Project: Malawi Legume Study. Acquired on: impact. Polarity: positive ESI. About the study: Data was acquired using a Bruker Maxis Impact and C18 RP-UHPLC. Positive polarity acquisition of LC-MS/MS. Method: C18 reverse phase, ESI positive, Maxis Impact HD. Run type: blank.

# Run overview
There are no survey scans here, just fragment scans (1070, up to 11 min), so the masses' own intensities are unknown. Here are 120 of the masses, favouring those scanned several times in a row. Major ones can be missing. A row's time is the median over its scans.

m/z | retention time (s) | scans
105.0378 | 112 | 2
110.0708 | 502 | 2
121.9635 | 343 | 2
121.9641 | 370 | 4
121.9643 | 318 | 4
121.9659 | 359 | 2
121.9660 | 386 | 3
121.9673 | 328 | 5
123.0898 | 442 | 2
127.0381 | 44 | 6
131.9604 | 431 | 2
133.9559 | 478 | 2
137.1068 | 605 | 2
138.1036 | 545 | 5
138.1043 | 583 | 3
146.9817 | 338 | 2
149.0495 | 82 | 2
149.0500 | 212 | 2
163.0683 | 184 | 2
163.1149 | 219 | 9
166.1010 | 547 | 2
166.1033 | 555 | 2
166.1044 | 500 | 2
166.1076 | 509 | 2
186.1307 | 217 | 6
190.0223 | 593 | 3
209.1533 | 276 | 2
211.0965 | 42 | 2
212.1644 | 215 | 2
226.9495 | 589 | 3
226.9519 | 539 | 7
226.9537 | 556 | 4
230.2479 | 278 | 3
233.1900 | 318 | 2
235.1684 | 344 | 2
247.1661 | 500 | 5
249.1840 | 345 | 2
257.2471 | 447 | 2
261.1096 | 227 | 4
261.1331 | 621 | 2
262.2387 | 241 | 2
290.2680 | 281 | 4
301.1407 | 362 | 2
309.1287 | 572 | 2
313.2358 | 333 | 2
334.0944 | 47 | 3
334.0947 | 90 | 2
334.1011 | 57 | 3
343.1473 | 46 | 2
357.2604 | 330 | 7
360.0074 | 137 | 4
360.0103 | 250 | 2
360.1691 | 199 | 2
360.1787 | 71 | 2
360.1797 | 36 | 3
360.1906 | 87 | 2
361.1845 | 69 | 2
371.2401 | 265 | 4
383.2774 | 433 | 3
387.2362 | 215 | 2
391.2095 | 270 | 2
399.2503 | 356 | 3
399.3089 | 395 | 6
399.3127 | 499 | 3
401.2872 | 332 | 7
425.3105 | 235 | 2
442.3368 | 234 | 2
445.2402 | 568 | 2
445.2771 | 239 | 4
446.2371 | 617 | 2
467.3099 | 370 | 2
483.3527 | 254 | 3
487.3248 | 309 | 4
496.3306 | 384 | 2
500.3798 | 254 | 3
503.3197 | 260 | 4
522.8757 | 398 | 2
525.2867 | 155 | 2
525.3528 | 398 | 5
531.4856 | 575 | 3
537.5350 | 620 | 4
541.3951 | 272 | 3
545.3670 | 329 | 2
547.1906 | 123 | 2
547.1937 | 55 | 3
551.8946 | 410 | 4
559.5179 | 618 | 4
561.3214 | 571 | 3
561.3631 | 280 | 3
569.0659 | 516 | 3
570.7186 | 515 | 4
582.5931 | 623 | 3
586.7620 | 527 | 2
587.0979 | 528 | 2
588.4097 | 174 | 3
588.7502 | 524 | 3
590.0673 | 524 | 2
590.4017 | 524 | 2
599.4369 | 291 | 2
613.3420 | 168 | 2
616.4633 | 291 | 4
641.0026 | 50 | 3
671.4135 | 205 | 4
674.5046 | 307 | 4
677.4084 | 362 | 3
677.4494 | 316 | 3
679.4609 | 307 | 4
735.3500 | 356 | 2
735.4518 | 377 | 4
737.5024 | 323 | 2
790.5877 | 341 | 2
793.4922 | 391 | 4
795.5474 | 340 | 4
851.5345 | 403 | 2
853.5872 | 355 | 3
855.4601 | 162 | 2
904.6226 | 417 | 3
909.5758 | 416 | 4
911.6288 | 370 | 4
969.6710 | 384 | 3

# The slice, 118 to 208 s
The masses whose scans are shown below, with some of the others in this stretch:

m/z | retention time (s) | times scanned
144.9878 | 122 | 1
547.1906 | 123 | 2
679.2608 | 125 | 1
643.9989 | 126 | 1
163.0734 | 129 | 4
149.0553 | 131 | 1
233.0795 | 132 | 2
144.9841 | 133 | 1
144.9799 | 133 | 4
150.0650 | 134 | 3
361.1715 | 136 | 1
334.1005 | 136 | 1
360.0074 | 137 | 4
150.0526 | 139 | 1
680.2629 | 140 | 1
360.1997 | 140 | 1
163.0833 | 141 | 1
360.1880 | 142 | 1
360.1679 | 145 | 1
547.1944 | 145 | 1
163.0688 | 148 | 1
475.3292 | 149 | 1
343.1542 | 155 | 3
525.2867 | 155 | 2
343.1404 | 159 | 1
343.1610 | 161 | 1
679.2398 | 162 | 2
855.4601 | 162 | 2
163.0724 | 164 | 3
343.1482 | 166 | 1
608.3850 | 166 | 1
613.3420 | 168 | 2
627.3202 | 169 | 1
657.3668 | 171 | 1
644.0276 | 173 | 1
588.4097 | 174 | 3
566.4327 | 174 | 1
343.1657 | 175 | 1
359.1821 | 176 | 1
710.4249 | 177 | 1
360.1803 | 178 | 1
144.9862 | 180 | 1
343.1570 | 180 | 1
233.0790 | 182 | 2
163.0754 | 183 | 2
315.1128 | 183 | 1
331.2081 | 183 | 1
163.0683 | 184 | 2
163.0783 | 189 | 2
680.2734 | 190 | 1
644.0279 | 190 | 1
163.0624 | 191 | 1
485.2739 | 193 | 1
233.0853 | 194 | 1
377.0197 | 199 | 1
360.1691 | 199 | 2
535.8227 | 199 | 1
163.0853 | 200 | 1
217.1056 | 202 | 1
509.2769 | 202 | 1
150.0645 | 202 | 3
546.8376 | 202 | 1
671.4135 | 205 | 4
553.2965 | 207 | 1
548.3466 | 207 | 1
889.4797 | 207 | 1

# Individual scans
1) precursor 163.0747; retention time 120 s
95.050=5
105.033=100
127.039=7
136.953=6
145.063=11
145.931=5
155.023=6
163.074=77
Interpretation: Losses from the precursor: H2O to 145.063. Candidate ion formulas, none certain: C10H11O2+, score 0.94. If C10H11O2+: assigned product ions: 105.033 C7H5O+, 95.050 C6H7O+. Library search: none.

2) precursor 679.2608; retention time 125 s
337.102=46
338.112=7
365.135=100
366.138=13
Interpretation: Candidate ion formulas, none certain: C33H43O15+, score 0.55. Top candidate: [M+H]+ of C33H42O15. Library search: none.

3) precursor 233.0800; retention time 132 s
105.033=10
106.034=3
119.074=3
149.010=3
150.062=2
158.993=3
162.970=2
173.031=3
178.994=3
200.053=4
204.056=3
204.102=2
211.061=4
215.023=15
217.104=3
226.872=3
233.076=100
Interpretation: Tentative composition C11H14NaO4+. This ion alone may not settle the call.

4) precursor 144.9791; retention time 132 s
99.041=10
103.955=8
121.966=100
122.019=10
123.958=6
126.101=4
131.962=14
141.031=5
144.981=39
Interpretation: Likely inorganic or metal-containing ion.

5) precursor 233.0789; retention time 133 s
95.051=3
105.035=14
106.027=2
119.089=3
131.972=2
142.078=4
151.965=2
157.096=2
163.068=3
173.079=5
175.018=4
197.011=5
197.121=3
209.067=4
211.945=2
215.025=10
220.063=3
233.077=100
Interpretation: Tentative composition C11H14NaO4+. This ion alone may not settle the call.

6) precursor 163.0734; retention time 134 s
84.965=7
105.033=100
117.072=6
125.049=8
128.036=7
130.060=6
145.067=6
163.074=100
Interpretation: Tentative composition C8H12NaO2+.

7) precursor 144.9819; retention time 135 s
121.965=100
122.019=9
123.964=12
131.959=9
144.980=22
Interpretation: Likely inorganic or metal-containing ion.

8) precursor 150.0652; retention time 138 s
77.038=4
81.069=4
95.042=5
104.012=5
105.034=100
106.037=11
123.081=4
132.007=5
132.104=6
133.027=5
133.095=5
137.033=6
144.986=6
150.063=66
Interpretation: Tentative composition C7H8N3O+. A better scan would help confirm this.

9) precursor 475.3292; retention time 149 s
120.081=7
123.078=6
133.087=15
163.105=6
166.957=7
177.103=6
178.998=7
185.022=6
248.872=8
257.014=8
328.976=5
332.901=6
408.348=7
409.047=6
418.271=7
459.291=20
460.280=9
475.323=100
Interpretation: Low-mass fragments fit 120.081 C8H10N+. Formula: undetermined. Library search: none.

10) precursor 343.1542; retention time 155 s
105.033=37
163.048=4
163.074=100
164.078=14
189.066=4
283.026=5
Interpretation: The ion is C20H23O5+. A better scan would help confirm this.

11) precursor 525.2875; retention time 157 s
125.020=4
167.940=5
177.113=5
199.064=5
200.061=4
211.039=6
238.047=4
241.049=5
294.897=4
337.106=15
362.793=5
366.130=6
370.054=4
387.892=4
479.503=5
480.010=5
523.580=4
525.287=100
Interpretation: Tentative composition C22H46NaO12+. This ion alone may not settle the call.

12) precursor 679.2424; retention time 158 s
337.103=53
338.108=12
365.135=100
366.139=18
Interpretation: Tentative composition C35H35N8O5S+. A better scan would help confirm this.
Candidates for C35H34N8O5S [M+H]+, with the chance of each: [C-]#[N+]C(=Cc1cc2c(s1)-c1ccc(N(C)CCOC(=O)NCc3ccc(COc4nc(N)nc5nc[nH]c45)cc3)cc1C2(C)C)C(=O)OC, p=0.19; COC(=O)C(C#N)=Cc1cc2c(s1)-c1ccc(N(C)CCOC(=O)NCc3ccc(COc4nc(N)nc5nc[nH]c45)cc3)cc1C2(C)C, p=0.08; other, p=0.73

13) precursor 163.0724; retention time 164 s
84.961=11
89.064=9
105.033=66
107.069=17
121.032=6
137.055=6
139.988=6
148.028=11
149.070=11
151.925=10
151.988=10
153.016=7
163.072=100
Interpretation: Tentative composition C8H12NaO2+. A better scan would help confirm this.

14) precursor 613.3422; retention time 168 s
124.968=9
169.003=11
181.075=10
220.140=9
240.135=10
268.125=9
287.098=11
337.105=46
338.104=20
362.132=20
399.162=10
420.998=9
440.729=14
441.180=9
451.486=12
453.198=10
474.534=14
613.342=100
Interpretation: Tentative composition C26H54NaO14+. This ion alone may not settle the call.

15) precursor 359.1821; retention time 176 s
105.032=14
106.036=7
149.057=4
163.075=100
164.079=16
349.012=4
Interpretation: Candidate ion formulas, none certain: C16H27N2O7+, score 0.13. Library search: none.

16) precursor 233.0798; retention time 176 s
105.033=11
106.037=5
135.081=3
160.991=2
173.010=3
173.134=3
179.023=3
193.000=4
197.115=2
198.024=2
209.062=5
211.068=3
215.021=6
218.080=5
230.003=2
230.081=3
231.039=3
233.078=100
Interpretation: Tentative composition C11H14NaO4+. This ion alone may not settle the call.

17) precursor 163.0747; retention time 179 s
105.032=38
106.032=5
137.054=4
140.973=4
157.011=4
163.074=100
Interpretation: Tentative composition C10H11O2+. A better scan would help confirm this.

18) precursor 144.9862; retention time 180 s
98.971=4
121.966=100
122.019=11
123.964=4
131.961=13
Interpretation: Tentative composition C5H2N2NaS+. Much of the strong signal is not assigned to this ion.

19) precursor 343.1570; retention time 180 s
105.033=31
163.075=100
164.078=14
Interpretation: Tentatively Di(propylene glycol) dibenzoate, CC(COCC(C)OC(=O)c1ccccc1)OC(=O)c1ccccc1 or a related isomer (C20H22O5, [M+H]+). A better scan would help confirm this.
Candidates for C20H22O5 [M+H]+, with the chance of each: Di(propylene glycol) dibenzoate, CC(COCC(C)OC(=O)c1ccccc1)OC(=O)c1ccccc1, p=0.28; 2-(2-benzoyloxypropoxy)propyl benzoate, CC(COC(=O)c1ccccc1)OCC(C)OC(=O)c1ccccc1, p=0.03; other, p=0.69
Peak formulas, by exact mass: m/z 105.033 C7H5O+; m/z 163.075 C10H11O2+ (C10H12O3 lost)

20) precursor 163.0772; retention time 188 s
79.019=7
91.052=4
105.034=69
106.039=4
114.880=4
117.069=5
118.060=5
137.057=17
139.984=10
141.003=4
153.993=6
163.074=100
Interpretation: Ion C10H11O2+, likely [M+H]+ of C10H10O2; structure open.
Candidates for C10H10O2 [M+H]+, with the chance of each: Allyl benzoate, C=CCOC(=O)c1ccccc1, p=0.06; Benzoylacetone, CC(=O)CC(=O)c1ccccc1, p=0.06; 1-(7-methoxycyclohepta-1,3,4,6-tetraen-1-yl)ethanone, COC1=CC=C=CC=C1C(C)=O, p=0.06; [6-(2-methoxyethenyl)cyclohexa-2,4-dien-1-ylidene]methanone, COC=CC1C=CC=CC1=C=O, p=0.05; 1-hexa-1,3,5-triynoxybutan-2-ol, C#CC#CC#COCC(O)CC, p=0.05; other, p=0.72
Peak formulas, by exact mass: m/z 79.019 C5H3O+ (C5H8O lost); m/z 105.034 C7H5O+ (C3H6O lost); m/z 117.069 C9H9+ (CH2O2 lost); m/z 163.074 precursor

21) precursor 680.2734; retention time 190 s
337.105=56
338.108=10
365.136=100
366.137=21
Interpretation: Candidate ion formulas, none certain: C29H46NO17+, score 0.13. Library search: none.

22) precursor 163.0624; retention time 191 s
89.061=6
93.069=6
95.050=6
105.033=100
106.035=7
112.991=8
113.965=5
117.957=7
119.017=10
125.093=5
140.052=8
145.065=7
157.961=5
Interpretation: Low-mass fragments fit 95.050 C6H7O+, 89.061 C4H9O2+. Candidate ion formulas, none certain: C7H7N4O+, score 0.31. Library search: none.

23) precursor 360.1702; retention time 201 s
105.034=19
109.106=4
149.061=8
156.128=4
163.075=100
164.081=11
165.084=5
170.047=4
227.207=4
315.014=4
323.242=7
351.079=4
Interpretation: Candidate ion formulas, none certain: C22H22N3O2+, score 0.18. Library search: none.

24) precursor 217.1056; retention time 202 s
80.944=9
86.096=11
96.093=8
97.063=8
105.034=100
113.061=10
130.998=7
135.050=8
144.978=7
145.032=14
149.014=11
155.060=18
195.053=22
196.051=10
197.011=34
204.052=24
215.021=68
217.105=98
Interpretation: Low-mass fragments fit 86.096 C5H12N+. Formula: undetermined. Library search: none.

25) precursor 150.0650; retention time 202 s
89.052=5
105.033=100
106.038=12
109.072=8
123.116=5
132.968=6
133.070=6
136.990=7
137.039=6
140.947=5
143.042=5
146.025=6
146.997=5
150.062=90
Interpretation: Tentative composition C7H8N3O+. A better scan would help confirm this.

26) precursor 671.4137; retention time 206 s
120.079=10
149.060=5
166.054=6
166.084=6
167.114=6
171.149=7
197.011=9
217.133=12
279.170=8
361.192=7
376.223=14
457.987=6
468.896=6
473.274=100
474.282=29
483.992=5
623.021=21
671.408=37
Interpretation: Tentative composition C35H55N6O7+.
Candidates for C35H54N6O7 [M+H]+, with the chance of each: CC(C)CC(NC(=O)C(Cc1ccccc1)NC(=O)C1CCCN1C(=O)C1CCCN1C(=O)C(NC(=O)C(N)C(C)C)C(C)C)C(=O)O, p=0.29; other, p=0.71
Peak formulas, by exact mass: m/z 149.060 C9H9O2+; m/z 167.114 C4H15N4O3+; m/z 171.149 C9H19N2O+; m/z 217.133 C13H17N2O+; m/z 279.170 C15H23N2O3+; m/z 376.223 C20H30N3O4+; m/z 474.282 C27H40NO6+ (C8H15N5O lost); m/z 671.408 precursor

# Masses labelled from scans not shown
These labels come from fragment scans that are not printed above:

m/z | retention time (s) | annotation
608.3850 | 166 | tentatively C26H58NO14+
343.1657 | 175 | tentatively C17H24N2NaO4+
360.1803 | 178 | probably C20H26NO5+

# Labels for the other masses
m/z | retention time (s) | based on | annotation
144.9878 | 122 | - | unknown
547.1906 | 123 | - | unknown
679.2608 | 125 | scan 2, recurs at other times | unknown (perhaps background, or a peak's tail)
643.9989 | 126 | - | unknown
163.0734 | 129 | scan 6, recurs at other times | tentatively C8H12NaO2+ (perhaps background, or a peak's tail)
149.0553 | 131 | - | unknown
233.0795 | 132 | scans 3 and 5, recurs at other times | tentatively C11H14NaO4+ (perhaps background, or a peak's tail)
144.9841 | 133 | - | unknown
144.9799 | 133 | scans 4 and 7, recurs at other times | probably an inorganic or metal-containing ion (perhaps background, or a peak's tail)
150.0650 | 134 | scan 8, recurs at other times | tentatively C7H8N3O+ (perhaps background, or a peak's tail)
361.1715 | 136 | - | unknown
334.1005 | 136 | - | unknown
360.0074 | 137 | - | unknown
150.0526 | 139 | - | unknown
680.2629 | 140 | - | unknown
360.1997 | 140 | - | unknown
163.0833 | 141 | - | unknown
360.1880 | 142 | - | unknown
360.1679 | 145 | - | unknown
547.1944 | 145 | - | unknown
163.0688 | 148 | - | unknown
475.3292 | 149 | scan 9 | unknown
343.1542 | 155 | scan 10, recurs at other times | probably C20H23O5+ (perhaps background, or a peak's tail)
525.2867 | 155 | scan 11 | tentatively C22H46NaO12+
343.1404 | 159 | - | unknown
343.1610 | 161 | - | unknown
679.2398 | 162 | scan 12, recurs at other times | tentatively C35H35N8O5S+ (perhaps background, or a peak's tail)
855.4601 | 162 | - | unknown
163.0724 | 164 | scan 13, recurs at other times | tentatively C8H12NaO2+ (perhaps background, or a peak's tail)
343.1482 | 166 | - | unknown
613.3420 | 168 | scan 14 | tentatively C26H54NaO14+
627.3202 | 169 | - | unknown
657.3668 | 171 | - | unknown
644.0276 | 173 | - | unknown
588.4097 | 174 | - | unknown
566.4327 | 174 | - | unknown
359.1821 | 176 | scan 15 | unknown
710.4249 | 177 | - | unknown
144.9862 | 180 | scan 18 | tentatively C5H2N2NaS+ (the spectrum may be mixed)
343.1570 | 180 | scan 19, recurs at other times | tentatively Di(propylene glycol) dibenzoate or an isomer, C20H22O5 [M+H]+, usually a lab contaminant (perhaps background, or a peak's tail)
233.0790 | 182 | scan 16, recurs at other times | tentatively C11H14NaO4+ (perhaps background, or a peak's tail)
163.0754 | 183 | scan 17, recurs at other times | tentatively C10H11O2+ (perhaps background, or a peak's tail)
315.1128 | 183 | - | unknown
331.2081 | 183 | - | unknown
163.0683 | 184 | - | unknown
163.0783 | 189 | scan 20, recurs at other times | probably C10H10O2 [M+H]+ (perhaps background, or a peak's tail)
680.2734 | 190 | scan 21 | unknown
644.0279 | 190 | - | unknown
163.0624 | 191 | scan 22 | unknown
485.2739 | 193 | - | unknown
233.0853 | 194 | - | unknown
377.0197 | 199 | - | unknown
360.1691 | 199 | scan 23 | unknown
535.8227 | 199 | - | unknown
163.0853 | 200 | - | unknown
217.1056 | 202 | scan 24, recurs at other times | unknown (perhaps background, or a peak's tail)
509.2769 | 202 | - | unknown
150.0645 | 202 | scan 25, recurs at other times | tentatively C7H8N3O+ (perhaps background, or a peak's tail)
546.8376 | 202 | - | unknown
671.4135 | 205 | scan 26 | tentatively C35H55N6O7+
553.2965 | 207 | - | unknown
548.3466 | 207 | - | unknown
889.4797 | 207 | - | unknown